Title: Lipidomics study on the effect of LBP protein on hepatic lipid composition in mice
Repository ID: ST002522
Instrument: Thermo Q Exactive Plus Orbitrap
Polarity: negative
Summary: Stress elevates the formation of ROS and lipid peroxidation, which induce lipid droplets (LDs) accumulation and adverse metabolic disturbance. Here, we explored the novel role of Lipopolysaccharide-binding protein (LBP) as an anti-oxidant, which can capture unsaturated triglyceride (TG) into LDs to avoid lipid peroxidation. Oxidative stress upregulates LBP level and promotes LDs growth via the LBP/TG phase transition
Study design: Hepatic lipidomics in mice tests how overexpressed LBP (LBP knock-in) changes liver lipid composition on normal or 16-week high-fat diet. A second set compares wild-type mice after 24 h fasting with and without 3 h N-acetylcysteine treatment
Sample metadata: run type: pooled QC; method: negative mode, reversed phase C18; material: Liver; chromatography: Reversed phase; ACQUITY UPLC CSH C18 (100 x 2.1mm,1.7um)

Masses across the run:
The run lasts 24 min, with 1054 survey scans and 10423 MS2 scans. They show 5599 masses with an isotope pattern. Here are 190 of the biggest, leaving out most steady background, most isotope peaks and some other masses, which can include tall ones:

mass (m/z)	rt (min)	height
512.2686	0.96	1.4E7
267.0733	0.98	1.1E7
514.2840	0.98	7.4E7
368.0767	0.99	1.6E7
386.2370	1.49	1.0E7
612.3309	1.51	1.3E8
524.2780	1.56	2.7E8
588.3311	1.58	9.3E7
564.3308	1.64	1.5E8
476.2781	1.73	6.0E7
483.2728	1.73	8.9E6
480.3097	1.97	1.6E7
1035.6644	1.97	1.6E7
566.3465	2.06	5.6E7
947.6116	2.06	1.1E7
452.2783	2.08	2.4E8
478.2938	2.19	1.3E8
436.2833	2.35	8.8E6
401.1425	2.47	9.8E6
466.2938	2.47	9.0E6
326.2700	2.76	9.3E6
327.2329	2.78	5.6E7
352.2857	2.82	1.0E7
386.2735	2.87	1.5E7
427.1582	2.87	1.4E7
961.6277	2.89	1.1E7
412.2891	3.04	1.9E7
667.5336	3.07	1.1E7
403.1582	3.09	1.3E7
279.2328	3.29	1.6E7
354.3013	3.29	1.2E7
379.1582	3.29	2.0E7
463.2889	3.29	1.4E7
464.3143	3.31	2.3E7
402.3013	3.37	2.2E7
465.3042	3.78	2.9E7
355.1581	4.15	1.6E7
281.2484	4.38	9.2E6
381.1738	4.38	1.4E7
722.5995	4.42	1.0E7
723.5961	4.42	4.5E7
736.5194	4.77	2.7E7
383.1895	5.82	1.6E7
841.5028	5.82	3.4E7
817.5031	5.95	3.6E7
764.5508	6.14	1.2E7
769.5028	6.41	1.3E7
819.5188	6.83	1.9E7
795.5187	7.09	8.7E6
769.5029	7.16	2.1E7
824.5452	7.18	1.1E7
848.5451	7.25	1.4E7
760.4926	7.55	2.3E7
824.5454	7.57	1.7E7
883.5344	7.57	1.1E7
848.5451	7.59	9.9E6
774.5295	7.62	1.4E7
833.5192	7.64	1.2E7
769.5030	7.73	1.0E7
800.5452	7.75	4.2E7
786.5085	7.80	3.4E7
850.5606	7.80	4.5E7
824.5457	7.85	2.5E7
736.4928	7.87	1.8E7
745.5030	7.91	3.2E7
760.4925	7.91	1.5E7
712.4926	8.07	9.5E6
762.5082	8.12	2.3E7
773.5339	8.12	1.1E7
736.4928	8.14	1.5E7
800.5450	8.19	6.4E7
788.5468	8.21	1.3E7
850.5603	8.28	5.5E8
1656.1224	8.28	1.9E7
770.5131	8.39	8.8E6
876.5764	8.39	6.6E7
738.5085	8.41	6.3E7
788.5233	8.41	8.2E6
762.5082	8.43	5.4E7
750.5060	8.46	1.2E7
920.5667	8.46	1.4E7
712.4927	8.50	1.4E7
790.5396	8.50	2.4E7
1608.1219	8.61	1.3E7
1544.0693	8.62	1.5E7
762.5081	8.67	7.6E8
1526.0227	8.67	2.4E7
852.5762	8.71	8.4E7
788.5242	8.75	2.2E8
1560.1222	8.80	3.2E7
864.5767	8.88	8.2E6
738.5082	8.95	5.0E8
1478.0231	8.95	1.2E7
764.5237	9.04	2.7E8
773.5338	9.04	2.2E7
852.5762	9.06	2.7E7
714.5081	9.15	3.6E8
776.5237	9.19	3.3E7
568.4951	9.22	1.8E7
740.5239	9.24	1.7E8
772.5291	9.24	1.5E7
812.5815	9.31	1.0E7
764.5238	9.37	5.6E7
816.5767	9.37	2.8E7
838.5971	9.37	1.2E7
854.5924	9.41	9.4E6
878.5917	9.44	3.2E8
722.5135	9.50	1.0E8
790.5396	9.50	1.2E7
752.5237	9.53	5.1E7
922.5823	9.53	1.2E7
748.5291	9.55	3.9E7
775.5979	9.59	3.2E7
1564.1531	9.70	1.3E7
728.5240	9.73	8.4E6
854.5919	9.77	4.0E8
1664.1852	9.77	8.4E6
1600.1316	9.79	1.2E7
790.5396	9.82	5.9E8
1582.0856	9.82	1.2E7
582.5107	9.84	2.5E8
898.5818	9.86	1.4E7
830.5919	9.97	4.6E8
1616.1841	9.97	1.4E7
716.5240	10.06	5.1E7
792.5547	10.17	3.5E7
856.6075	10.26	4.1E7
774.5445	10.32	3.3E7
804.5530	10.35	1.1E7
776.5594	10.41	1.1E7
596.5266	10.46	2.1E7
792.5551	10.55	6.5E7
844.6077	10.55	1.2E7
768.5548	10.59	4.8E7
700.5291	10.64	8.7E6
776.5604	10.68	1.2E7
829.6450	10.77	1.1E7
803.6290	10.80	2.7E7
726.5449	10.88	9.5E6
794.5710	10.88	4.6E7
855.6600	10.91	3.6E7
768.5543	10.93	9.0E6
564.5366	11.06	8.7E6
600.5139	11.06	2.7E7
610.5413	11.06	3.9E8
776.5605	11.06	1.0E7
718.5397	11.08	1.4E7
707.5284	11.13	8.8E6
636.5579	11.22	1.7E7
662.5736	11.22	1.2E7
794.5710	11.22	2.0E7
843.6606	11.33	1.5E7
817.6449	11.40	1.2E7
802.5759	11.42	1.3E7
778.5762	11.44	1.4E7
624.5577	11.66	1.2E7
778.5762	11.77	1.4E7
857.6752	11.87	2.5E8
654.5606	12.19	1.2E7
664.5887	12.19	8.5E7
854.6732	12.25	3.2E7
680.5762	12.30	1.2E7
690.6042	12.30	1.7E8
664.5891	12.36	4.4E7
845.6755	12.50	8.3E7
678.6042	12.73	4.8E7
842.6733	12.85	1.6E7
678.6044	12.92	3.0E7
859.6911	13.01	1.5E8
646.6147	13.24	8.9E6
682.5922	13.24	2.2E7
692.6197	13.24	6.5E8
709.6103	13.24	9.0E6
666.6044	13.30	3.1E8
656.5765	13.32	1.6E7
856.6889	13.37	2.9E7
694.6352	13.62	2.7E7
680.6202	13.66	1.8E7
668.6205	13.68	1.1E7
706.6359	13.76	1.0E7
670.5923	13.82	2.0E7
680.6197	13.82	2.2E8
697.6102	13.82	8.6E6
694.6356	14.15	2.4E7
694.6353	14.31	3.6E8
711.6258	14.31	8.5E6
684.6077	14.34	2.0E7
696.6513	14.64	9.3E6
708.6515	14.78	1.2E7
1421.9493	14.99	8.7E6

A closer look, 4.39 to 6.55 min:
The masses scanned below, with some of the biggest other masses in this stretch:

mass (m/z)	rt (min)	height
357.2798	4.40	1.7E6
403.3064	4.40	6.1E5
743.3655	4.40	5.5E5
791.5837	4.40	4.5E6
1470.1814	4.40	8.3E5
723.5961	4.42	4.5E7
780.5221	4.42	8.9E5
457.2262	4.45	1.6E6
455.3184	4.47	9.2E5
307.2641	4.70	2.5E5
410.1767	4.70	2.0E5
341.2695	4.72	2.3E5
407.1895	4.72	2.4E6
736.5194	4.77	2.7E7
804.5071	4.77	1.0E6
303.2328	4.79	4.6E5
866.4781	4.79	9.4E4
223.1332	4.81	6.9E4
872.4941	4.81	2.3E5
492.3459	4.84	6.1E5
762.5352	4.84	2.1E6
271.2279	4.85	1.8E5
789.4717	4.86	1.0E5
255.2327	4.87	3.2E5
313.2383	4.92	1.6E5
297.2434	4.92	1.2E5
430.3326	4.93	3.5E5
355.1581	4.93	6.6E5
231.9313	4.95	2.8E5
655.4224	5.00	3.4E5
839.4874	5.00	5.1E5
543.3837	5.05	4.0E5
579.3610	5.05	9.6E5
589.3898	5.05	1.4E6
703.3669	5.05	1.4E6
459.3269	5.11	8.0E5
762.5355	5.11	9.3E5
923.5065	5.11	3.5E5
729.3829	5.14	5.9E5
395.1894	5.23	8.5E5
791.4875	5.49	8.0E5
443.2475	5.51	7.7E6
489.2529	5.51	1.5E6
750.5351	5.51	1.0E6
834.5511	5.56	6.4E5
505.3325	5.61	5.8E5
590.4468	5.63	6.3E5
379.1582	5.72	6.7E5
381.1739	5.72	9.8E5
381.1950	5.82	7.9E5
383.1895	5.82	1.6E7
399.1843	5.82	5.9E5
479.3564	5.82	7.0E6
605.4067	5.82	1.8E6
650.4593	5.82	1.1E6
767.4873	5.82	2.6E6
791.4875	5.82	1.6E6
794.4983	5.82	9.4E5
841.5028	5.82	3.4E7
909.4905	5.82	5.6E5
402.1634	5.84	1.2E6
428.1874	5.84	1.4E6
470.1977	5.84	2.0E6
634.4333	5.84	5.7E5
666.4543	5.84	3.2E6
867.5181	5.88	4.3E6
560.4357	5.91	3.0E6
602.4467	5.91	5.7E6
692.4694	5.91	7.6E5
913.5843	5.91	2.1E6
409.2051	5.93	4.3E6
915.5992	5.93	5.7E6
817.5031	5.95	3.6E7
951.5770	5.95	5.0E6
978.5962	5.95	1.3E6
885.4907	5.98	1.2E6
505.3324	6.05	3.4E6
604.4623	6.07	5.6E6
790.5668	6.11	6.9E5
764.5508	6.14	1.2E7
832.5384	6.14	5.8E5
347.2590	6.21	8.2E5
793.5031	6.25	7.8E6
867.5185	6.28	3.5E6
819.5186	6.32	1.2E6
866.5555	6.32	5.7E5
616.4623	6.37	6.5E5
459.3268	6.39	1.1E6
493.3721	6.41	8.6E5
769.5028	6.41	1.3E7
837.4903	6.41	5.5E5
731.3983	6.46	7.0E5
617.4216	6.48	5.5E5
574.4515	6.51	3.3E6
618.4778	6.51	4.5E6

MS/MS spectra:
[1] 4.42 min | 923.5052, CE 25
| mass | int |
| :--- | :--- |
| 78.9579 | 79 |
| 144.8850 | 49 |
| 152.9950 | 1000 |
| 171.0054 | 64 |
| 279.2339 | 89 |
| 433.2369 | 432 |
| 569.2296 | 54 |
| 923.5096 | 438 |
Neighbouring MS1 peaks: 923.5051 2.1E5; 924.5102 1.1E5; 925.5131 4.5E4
[M-H]- of C45H82O15P2. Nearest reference: *OCC(O)COP(=O)(O)OCC(O)COP(=O)(O)OCC(O)CO* with * = 2 chains, 36:4 in total; the fit is partial. Only the total of carbons and double bonds is known.
Peak assignments:
m/z 152.9950 C3H6O5P-
m/z 171.0054 C3H8O6P-
m/z 923.5096 C45H81O15P2- (precursor)

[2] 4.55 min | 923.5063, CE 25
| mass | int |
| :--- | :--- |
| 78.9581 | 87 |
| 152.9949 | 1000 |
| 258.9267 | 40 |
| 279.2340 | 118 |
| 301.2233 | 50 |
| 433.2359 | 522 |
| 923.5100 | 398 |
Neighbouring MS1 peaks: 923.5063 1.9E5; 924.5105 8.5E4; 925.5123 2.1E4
Best ion formula, uncertain: C45H81O15P2-. The call may need more than this one scan.
Peak assignments:
m/z 78.9581 O3P-
m/z 152.9949 C3H6O5P-
m/z 433.2359 C21H38O7P-
m/z 923.5100 C45H81O15P2- (precursor)

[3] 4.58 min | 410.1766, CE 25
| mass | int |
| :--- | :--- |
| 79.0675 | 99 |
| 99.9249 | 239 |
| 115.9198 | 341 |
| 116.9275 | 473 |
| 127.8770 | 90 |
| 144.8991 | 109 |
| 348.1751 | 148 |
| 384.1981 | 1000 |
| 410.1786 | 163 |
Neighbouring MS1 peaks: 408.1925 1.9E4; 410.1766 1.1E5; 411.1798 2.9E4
Reads as iron adduct ion (FeC17H37NO4Cl-).

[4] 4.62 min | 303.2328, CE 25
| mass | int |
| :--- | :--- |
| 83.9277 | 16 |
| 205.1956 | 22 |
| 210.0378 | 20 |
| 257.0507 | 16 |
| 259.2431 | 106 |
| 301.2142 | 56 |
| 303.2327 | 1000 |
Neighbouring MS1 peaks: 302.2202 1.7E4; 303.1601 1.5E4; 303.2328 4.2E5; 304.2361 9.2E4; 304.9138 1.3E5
Likely formula C20H32O2 ([M-H]-, ion C20H31O2-). A better scan would help confirm this.
Peak assignments:
m/z 205.1956 C15H25- loss of C5H6O2
m/z 259.2431 C19H31- loss of CO2
m/z 303.2327 C20H31O2- (precursor)

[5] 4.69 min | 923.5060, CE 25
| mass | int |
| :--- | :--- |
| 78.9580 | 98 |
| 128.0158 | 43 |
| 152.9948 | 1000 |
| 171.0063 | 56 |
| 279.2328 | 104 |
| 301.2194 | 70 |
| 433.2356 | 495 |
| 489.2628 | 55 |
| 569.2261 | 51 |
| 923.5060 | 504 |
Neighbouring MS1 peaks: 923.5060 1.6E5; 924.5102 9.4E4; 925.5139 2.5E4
[M-H]- of C45H82O15P2. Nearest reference: *OCC(O)COP(=O)(O)OCC(O)COP(=O)(O)OCC(O)CO* with * = 2 chains, 36:4 in total; the fit is partial. Sum composition; the individual chains are not resolved.
Peak assignments:
m/z 78.9580 O3P-
m/z 152.9948 C3H6O5P-
m/z 171.0063 C3H8O6P-
m/z 279.2328 C18H31O2-
m/z 433.2356 C21H38O7P-
m/z 923.5060 C45H81O15P2- (precursor)

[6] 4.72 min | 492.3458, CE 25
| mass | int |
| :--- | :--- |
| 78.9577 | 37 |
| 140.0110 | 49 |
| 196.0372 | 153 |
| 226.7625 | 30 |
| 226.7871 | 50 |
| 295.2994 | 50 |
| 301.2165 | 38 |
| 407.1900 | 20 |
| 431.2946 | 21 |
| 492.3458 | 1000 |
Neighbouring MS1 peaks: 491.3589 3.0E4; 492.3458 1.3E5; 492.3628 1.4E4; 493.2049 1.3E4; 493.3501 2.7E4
Ion formula C25H51NO6P-; adduct and structure open. Likely class: Glycerophospholipids.
Peak assignments:
m/z 140.0110 C2H7NO4P-
m/z 196.0372 C5H11NO5P-
m/z 492.3458 C25H51NO6P- (precursor)

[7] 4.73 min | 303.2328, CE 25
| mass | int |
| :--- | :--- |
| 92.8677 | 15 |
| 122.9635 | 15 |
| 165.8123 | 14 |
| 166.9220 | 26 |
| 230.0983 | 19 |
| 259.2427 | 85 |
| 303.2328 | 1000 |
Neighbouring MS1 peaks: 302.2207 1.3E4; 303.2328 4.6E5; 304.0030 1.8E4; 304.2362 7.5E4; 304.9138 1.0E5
Best ion formula, uncertain: C20H31O2-.

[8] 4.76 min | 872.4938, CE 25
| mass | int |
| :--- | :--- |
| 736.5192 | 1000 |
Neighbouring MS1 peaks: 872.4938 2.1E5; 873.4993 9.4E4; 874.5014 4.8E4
Best ion formula, uncertain: C44H75NO14P-. Another ion of the same compound would help confirm this.

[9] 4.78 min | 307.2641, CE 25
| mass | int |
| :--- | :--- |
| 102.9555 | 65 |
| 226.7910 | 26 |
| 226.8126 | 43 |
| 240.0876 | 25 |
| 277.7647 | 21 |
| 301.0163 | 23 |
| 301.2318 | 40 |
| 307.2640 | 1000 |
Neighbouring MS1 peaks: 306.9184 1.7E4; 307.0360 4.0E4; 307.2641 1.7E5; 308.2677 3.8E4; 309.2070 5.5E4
Best ion formula, uncertain: C20H35O2-. A better scan would help confirm this.

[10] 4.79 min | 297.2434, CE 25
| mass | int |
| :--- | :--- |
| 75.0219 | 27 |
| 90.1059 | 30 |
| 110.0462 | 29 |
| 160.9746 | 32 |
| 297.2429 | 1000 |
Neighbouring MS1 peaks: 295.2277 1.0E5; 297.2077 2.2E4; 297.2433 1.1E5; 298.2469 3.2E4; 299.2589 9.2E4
Best ion formula, uncertain: C18H33O3-.

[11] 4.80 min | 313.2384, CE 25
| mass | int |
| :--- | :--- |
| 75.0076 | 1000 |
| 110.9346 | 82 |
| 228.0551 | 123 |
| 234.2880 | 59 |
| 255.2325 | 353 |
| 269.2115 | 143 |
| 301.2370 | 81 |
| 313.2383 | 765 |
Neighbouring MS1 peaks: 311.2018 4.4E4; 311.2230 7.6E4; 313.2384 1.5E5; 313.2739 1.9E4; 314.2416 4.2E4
Likely formula C18H34O4 ([M-H]-, ion C18H33O4-).

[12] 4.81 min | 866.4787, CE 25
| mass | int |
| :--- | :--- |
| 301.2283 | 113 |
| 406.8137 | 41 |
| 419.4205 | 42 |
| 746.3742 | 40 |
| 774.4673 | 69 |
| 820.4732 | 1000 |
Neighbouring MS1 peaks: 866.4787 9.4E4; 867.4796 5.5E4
Best ion formula, uncertain: C43H64N9O10-.
Peak assignments:
m/z 301.2283 C19H29N2O-
m/z 820.4732 C42H62N9O8- loss of CH2O2

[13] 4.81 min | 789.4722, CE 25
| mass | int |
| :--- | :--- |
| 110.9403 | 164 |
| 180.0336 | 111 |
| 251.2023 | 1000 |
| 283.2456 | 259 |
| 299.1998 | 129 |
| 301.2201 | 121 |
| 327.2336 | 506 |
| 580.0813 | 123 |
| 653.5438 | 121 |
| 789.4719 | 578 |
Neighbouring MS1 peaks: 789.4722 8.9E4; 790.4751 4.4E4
Likely formula C44H71O10P ([M-H]-, ion C44H70O10P-). Likely class: Glycerophospholipids.
Peak assignments:
m/z 251.2023 C16H27O2-
m/z 299.1998 C13H32O5P-
m/z 327.2336 C22H31O2-
m/z 789.4719 C44H70O10P- (precursor)

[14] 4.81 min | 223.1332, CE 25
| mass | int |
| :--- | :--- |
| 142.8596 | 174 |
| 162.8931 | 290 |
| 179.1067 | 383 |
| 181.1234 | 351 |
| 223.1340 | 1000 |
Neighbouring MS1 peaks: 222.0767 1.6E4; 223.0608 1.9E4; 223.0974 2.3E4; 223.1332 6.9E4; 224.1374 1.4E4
Best ion formula, uncertain: C13H19O3-.
Peak assignments:
m/z 179.1067 C11H15O2- loss of C2H4O
m/z 181.1234 C11H17O2- loss of C2H2O
m/z 223.1340 C13H19O3- (precursor)

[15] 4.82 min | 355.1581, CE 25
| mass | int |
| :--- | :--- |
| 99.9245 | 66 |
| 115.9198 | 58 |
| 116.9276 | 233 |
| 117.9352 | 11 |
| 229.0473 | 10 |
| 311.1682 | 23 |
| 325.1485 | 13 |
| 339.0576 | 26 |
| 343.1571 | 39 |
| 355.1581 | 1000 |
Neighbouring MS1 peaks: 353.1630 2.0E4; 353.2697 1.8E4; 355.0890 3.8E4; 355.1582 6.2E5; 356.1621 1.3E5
Reads as iron adduct ion (FeC17H31O4-).

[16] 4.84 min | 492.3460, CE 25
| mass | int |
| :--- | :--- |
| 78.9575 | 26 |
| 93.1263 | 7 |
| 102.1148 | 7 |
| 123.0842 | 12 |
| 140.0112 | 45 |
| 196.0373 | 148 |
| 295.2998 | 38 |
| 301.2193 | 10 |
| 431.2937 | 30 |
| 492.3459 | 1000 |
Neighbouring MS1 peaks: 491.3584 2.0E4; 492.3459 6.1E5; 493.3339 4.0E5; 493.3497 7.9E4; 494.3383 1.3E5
Ion formula C25H51NO6P-; adduct and structure open. Likely class: Glycerophospholipids.
Peak assignments:
m/z 140.0112 C2H7NO4P-
m/z 196.0373 C5H11NO5P-
m/z 295.2998 C20H39O-
m/z 431.2937 C23H44O5P- loss of C2H7NO
m/z 492.3459 C25H51NO6P- (precursor)

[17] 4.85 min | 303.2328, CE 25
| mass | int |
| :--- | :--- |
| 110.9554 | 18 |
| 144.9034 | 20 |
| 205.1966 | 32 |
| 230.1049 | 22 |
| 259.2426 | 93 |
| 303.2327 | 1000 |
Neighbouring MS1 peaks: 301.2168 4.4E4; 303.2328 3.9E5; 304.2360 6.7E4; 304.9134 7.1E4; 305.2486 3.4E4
A weak lead: FA 20:4, C20H32O2, [M-H]-.
Peak assignments:
m/z 205.1966 C15H25- loss of C5H6O2
m/z 259.2426 C19H31- loss of CO2
m/z 303.2327 C20H31O2- (precursor)

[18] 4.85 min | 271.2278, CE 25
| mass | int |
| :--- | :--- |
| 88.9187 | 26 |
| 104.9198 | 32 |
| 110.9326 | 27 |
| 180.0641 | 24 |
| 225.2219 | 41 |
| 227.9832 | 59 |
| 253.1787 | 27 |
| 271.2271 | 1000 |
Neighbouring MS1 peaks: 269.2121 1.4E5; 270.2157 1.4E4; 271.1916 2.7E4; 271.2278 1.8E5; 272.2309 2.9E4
Best ion formula, uncertain: C16H31O3-.

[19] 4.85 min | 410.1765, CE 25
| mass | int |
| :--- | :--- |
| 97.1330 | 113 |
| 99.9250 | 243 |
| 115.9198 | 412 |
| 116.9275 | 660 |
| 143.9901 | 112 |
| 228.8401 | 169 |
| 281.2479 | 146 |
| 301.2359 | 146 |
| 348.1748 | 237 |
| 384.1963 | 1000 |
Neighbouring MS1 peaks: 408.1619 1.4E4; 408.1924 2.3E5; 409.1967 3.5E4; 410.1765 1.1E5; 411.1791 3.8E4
Reads as iron adduct ion (FeC17H37NO4Cl-).

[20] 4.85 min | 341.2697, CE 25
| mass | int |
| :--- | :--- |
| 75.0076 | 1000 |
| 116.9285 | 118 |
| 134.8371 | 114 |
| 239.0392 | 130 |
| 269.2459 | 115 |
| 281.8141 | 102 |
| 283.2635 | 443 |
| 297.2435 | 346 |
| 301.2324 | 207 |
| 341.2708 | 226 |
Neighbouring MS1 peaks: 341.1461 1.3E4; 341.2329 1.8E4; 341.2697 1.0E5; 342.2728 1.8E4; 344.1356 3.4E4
Best ion formula, uncertain: C20H37O4-. A better scan would help confirm this.

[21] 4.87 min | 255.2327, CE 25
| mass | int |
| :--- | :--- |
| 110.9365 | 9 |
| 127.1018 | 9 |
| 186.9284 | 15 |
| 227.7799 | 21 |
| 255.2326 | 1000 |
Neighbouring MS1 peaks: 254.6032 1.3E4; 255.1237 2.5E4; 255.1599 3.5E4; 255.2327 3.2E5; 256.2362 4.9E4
Likely inorganic or metal-containing ion. A better scan would help confirm this.

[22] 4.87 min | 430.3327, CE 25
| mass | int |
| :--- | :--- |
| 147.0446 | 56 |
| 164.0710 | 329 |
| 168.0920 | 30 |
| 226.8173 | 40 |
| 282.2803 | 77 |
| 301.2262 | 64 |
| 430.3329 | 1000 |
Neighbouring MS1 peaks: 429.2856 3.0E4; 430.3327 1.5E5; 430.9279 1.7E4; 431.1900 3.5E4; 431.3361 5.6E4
Likely N-Stearoyl phenylalanine, CCCCCCCCCCCCCCCCCC(=O)NC(Cc1ccccc1)C(=O)O or a close isomer (C27H45NO3, [M-H]-). Likely class: Carboxylic acids and derivatives.
Peak assignments:
m/z 147.0446 C9H7O2-
m/z 164.0710 C9H10NO2-
m/z 282.2803 C18H36NO-
m/z 430.3329 C27H44NO3- (precursor)

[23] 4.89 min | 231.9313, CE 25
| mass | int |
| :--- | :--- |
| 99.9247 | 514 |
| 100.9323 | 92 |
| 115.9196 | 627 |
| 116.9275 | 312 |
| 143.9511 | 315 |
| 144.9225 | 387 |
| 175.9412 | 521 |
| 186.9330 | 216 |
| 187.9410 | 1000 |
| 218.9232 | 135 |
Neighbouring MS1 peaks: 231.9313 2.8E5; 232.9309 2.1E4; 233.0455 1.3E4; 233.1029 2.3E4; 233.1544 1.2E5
Likely inorganic or metal-containing ion.

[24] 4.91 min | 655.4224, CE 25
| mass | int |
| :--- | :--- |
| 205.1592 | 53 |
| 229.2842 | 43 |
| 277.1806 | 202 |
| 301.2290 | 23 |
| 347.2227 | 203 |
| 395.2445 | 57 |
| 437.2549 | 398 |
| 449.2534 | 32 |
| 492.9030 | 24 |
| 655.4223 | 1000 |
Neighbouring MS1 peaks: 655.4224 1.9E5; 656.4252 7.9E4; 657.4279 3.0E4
[M-H]- of C39H60O8; a weak lead is CC(C)(C)c1cc(CCC(=O)OCC(CO)(CO)COC(=O)CCc2cc(C(C)(C)C)c(O)c(C(C)(C)C)c2)cc(C(C)(C)C)c1O or something close to it. Likely class: Benzene and substituted derivatives.
Peak assignments:
m/z 205.1592 C14H21O-
m/z 277.1806 C17H25O3-
m/z 347.2227 C21H31O4-
m/z 395.2445 C22H35O6-
m/z 437.2549 C24H37O7-
m/z 449.2534 C25H37O7-
m/z 655.4223 C39H59O8- (precursor)
Structure candidates for C39H60O8 [M-H]-, most likely first:
38% CC(C)(C)c1cc(CCC(=O)OCC(CO)(CO)COC(=O)CCc2cc(C(C)(C)C)c(O)c(C(C)(C)C)c2)cc(C(C)(C)C)c1O
62% other

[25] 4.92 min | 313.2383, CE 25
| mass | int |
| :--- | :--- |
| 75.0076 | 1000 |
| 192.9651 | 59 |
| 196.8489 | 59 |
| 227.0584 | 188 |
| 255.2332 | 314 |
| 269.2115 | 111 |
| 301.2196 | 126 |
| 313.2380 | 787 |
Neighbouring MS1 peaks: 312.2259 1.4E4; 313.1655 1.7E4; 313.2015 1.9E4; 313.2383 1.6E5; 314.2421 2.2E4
Likely formula C18H34O4 ([M-H]-, ion C18H33O4-).

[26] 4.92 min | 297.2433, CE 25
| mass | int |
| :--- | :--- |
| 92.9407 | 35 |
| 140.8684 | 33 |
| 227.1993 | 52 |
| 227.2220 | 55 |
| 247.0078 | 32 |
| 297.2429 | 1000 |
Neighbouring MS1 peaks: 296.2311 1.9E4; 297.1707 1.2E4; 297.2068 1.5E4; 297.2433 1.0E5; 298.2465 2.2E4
Best ion formula, uncertain: C18H33O3-. A better scan would help confirm this.

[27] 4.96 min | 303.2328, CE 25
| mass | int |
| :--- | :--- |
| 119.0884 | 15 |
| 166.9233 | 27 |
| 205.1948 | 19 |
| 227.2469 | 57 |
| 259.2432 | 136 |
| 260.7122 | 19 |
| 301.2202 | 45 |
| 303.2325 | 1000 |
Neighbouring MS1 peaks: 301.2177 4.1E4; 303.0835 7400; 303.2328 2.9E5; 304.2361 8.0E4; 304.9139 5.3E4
Ion formula C20H31O2-; adduct and structure open. A better scan would help confirm this.

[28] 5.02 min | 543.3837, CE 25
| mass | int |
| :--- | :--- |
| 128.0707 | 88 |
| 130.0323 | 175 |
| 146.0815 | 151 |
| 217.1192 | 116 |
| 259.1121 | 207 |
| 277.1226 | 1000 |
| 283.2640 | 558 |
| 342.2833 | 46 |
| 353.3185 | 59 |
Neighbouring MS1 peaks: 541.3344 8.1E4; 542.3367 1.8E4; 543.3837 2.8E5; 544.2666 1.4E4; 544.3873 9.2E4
Ion formula C29H55N2O5S-; adduct and structure open.
Peak assignments:
m/z 128.0707 C6H10NO2-
m/z 130.0323 C5H8NOS-
m/z 146.0815 C6H12NO3-
m/z 217.1192 C9H17N2O4-
m/z 283.2640 C18H35O2-
m/z 342.2833 C20H40NOS-

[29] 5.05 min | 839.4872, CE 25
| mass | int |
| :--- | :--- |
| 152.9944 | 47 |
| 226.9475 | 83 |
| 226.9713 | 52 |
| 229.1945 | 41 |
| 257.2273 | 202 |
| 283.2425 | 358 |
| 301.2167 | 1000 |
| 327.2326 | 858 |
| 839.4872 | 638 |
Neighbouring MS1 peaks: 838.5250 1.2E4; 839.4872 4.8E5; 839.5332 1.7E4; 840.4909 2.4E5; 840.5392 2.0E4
The fragments point to phosphatidylglycerol (or its isomer BMP): PG 20:5_22:6, C48H73O10P, [M-H]-.
Peak assignments:
m/z 257.2273 C19H29-
m/z 283.2425 C21H31-
m/z 301.2167 C20H29O2-
m/z 327.2326 C22H31O2-
m/z 839.4872 C48H72O10P- (precursor)

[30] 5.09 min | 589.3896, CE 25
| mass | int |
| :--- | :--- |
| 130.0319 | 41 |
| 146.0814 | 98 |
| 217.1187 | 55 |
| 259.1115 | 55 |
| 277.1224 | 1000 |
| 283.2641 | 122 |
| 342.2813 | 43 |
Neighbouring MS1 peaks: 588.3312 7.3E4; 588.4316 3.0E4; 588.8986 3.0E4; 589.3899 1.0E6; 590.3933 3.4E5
Comes out with scan 28, and the two masses fit one molecule, C29H56N2O5S, as [M-H]- there and [M+HCOO]- here. So this ion is probably C30H57N2O7S-.
Peak assignments:
m/z 146.0814 C6H12NO3-
m/z 217.1187 C9H17N2O4-
m/z 259.1115 C11H19N2O3S-
m/z 283.2641 C18H35O2-

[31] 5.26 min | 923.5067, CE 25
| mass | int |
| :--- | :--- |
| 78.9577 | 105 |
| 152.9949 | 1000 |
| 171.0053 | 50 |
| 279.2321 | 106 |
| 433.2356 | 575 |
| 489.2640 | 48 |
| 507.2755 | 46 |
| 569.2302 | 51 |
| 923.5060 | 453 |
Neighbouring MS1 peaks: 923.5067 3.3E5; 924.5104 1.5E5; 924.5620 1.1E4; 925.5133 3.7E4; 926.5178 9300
Best ion formula, uncertain: C45H81O15P2-. The call may need more than this one scan.
Peak assignments:
m/z 152.9949 C3H6O5P-
m/z 171.0053 C3H8O6P-
m/z 279.2321 C18H31O2-
m/z 433.2356 C21H38O7P-
m/z 489.2640 C31H37O5-
m/z 507.2755 C31H39O6-
m/z 923.5060 C45H81O15P2- (precursor)

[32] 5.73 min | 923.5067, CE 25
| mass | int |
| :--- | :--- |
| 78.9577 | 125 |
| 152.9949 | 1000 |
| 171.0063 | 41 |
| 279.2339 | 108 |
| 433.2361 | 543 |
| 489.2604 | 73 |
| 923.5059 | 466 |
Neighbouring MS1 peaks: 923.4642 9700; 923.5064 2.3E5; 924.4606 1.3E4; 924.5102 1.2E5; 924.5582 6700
DLCL 36:4, CCCCCC=CC=CCCCCCCCCC(=O)OCC(O)COP(=O)(O)OCC(O)COP(=O)(O)OCC(O)COC(=O)CCCCCCCCC=CC=CCCCCC or a close isomer (C45H82O15P2, [M-H]-). Likely class: Glycerophospholipids.
Peak assignments:
m/z 152.9949 C3H6O5P-
m/z 171.0063 C3H8O6P-
m/z 433.2361 C21H38O7P-
m/z 489.2604 C24H42O8P-
m/z 923.5059 C45H81O15P2- (precursor)
Structure candidates for C45H82O15P2 [M-H]-, most likely first:
42% DLCL 36:4, CCCCCC=CC=CCCCCCCCCC(=O)OCC(O)COP(=O)(O)OCC(O)COP(=O)(O)OCC(O)COC(=O)CCCCCCCCC=CC=CCCCCC
58% other

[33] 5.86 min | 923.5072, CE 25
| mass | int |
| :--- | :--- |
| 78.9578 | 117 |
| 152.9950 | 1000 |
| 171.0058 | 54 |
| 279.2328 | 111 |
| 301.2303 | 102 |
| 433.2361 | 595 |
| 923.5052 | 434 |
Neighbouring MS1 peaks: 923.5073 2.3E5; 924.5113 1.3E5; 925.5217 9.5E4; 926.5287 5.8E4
Lipid *OCC(O)COP(=O)(O)OCC(O)COP(=O)(O)OCC(O)CO* with * = 2 chains, 36:4 in total (C45H82O15P2, [M-H]-), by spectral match.
Peak assignments:
m/z 152.9950 C3H6O5P-
m/z 171.0058 C3H8O6P-
m/z 279.2328 C18H31O2-
m/z 433.2361 C21H38O7P-
m/z 923.5052 C45H81O15P2- (precursor)

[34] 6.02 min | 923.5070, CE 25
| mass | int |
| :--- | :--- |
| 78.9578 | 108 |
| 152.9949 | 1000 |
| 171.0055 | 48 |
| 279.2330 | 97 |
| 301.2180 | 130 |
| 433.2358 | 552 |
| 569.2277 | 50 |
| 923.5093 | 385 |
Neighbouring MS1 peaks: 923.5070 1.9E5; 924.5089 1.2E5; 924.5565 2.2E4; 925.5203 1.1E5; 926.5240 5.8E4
Tentative: *OCC(O)COP(=O)(O)OCC(O)COP(=O)(O)OCC(O)CO* with * = 2 chains, 36:4 in total (C45H82O15P2, [M-H]-).
Peak assignments:
m/z 152.9949 C3H6O5P-
m/z 171.0055 C3H8O6P-
m/z 279.2330 C18H31O2-
m/z 433.2358 C21H38O7P-
m/z 923.5093 C45H81O15P2- (precursor)

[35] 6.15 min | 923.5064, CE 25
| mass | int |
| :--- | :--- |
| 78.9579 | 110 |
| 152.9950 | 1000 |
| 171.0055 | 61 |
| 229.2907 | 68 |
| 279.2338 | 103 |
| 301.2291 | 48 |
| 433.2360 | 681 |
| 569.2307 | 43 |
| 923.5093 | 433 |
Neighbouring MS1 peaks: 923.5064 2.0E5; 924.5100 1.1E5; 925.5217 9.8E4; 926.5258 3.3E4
DLCL 36:4, CCCCCC=CC=CCCCCCCCCC(=O)OCC(O)COP(=O)(O)OCC(O)COP(=O)(O)OCC(O)COC(=O)CCCCCCCCC=CC=CCCCCC or a close isomer (C45H82O15P2, [M-H]-). Likely class: Glycerophospholipids.
Peak assignments:
m/z 152.9950 C3H6O5P-
m/z 171.0055 C3H8O6P-
m/z 433.2360 C21H38O7P-
m/z 923.5093 C45H81O15P2- (precursor)
Structure candidates for C45H82O15P2 [M-H]-, most likely first:
42% DLCL 36:4, CCCCCC=CC=CCCCCCCCCC(=O)OCC(O)COP(=O)(O)OCC(O)COP(=O)(O)OCC(O)COC(=O)CCCCCCCCC=CC=CCCCCC
58% other

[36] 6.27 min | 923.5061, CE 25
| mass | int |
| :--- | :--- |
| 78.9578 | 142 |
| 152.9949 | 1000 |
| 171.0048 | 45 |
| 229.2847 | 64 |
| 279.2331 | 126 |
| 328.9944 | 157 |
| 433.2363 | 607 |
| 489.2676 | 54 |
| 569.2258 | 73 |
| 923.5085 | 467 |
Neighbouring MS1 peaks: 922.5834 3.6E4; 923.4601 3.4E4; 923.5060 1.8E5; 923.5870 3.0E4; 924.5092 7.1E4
C45H82O15P2, [M-H]-: *OCC(O)COP(=O)(O)OCC(O)COP(=O)(O)OCC(O)CO* with * = 2 chains, 36:4 in total or an isomer (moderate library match).
Peak assignments:
m/z 152.9949 C3H6O5P-
m/z 279.2331 C18H31O2-
m/z 433.2363 C21H38O7P-
m/z 923.5085 C45H81O15P2- (precursor)

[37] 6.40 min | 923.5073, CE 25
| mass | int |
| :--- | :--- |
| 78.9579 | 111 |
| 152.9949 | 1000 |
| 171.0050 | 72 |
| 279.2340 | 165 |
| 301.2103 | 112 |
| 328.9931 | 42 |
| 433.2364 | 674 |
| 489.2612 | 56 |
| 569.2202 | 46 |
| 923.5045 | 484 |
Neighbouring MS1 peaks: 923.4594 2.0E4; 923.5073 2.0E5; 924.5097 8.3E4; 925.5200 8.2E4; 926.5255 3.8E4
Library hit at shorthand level: *OCC(O)COP(=O)(O)OCC(O)COP(=O)(O)OCC(O)CO* with * = 2 chains, 36:4 in total | C45H82O15P2 | [M-H]-.
Peak assignments:
m/z 152.9949 C3H6O5P-
m/z 433.2364 C21H38O7P-
m/z 489.2612 C24H42O8P-
m/z 923.5045 C45H81O15P2- (precursor)

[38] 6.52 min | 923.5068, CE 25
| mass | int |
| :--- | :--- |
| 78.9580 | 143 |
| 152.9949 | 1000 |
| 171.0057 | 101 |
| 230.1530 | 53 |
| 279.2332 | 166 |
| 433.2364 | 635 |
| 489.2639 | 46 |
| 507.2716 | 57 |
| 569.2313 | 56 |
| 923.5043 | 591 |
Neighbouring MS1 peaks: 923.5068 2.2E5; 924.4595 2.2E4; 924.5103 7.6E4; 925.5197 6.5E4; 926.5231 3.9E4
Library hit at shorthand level: *OCC(O)COP(=O)(O)OCC(O)COP(=O)(O)OCC(O)CO* with * = 2 chains, 36:4 in total | C45H82O15P2 | [M-H]-. Sum composition; the individual chains are not resolved.
Peak assignments:
m/z 152.9949 C3H6O5P-
m/z 171.0057 C3H8O6P-
m/z 279.2332 C18H31O2-
m/z 433.2364 C21H38O7P-
m/z 489.2639 C31H37O5-
m/z 507.2716 C24H44O9P-
m/z 923.5043 C45H81O15P2- (precursor)

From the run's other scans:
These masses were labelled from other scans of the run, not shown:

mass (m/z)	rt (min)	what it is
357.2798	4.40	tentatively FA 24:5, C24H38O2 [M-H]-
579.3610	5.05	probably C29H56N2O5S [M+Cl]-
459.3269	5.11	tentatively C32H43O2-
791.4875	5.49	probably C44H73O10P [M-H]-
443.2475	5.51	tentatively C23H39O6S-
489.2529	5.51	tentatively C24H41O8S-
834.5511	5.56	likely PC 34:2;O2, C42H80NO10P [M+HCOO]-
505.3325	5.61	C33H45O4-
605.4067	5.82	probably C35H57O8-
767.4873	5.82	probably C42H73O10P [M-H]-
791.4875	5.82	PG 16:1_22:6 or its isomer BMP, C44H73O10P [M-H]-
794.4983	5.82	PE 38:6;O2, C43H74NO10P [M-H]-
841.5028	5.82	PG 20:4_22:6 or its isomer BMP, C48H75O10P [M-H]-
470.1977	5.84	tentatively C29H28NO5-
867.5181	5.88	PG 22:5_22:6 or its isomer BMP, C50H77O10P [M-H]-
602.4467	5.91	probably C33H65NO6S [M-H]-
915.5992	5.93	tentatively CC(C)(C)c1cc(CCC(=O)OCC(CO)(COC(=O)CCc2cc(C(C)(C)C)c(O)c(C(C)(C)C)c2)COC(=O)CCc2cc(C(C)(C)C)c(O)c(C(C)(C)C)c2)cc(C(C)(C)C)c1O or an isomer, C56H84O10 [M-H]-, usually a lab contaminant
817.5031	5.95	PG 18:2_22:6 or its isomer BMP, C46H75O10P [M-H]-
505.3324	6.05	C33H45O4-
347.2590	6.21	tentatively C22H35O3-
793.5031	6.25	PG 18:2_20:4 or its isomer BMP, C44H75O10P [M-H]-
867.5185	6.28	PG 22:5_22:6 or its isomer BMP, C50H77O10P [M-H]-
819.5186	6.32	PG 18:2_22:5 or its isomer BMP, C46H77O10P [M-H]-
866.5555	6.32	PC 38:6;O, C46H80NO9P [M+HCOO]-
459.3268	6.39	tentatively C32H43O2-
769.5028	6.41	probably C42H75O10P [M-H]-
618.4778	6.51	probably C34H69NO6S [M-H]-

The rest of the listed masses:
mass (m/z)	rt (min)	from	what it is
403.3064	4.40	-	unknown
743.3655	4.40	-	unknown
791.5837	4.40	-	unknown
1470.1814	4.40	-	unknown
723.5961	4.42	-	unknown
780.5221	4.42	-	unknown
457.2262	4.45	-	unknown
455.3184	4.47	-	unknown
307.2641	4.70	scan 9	tentatively C20H35O2-
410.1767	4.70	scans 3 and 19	probably an iron adduct ion
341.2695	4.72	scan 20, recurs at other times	tentatively C20H37O4- (perhaps background, or a peak's tail)
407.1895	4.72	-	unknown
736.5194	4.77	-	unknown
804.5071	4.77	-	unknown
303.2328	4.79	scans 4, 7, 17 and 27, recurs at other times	tentatively FA 20:4, C20H32O2 [M-H]- (perhaps background, or a peak's tail)
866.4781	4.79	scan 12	tentatively C43H64N9O10-
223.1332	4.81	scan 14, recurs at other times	tentatively C13H19O3- (perhaps background, or a peak's tail)
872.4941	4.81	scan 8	tentatively C44H75NO14P-
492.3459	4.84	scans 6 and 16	C25H51NO6P-
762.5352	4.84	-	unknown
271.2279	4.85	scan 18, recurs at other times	tentatively C16H31O3- (perhaps background, or a peak's tail)
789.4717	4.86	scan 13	probably C44H71O10P [M-H]-
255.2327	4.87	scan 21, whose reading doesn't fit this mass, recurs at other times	unknown (perhaps background, or a peak's tail)
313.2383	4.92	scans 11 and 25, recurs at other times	probably C18H34O4 [M-H]- (perhaps background, or a peak's tail)
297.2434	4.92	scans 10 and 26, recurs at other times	tentatively C18H33O3- (perhaps background, or a peak's tail)
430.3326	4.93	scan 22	likely N-Stearoyl phenylalanine or an isomer, C27H45NO3 [M-H]-
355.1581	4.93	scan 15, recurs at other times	probably an iron adduct ion (perhaps background, or a peak's tail)
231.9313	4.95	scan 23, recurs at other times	probably an inorganic or metal-containing ion (perhaps background, or a peak's tail)
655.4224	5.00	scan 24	tentatively CC(C)(C)c1cc(CCC(=O)OCC(CO)(CO)COC(=O)CCc2cc(C(C)(C)C)c(O)c(C(C)(C)C)c2)cc(C(C)(C)C)c1O or an isomer, C39H60O8 [M-H]-, usually a lab contaminant
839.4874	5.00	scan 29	PG 20:5_22:6 or its isomer BMP, C48H73O10P [M-H]-
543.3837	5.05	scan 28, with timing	probably [M-H]- of the molecule that gives 579.3610 (C29H56N2O5S)
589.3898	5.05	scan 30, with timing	probably [M+HCOO]- of the molecule that gives 579.3610 (C29H56N2O5S)
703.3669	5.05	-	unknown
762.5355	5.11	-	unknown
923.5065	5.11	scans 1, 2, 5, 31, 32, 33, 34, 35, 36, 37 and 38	DLCL 36:4 or an isomer, C45H82O15P2 [M-H]-
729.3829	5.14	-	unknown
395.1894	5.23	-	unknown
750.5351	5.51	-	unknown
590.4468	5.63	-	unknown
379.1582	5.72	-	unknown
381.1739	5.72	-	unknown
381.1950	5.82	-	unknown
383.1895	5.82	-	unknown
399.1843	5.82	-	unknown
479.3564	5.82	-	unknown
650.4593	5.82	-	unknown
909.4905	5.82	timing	probably [M-H+HCOONa]- of the molecule that gives 841.5028 (PG 20:4_22:6 or its isomer BMP)
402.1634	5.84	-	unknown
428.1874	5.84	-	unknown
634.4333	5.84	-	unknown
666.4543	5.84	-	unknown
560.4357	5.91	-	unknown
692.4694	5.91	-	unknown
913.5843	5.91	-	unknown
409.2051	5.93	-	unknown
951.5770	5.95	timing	probably [M+Cl]- of the molecule that gives 915.5992 (C56H84O10), usually a lab contaminant
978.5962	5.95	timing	probably [M+NO3]- of the molecule that gives 915.5992 (C56H84O10), usually a lab contaminant
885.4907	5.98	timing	probably [M-H+HCOONa]- of the molecule that gives 817.5031 (PG 18:2_22:6 or its isomer BMP)
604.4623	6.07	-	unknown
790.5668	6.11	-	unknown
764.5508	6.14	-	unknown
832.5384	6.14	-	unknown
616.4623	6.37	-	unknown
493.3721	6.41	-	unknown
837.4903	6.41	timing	probably [M-H+HCOONa]- of the molecule that gives 769.5028 (C42H75O10P)
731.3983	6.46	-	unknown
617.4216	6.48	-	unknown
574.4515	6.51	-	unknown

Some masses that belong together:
- At 5.05 min, 3 masses probably come from one molecule, C29H56N2O5S: 579.3610 [M+Cl]-, 543.3837 [M-H]- and 589.3898 [M+HCOO]-.
- At 5.82 min, 2 masses probably come from one molecule, PG 20:4_22:6 or its isomer BMP (C48H75O10P): 841.5028 [M-H]- and 909.4905 [M-H+HCOONa]-.
- At 5.93 min, 3 masses probably come from one molecule, tentatively CC(C)(C)c1cc(CCC(=O)OCC(CO)(COC(=O)CCc2cc(C(C)(C)C)c(O)c(C(C)(C)C)c2)COC(=O)CCc2cc(C(C)(C)C)c(O)c(C(C)(C)C)c2)cc(C(C)(C)C)c1O or an isomer (C56H84O10), usually a lab contaminant: 915.5992 [M-H]-, 951.5770 [M+Cl]- and 978.5962 [M+NO3]-.
- At 5.95 min, 2 masses probably come from one molecule, PG 18:2_22:6 or its isomer BMP (C46H75O10P): 817.5031 [M-H]- and 885.4907 [M-H+HCOONa]-.
- At 6.41 min, 2 masses probably come from one molecule, C42H75O10P: 769.5028 [M-H]- and 837.4903 [M-H+HCOONa]-.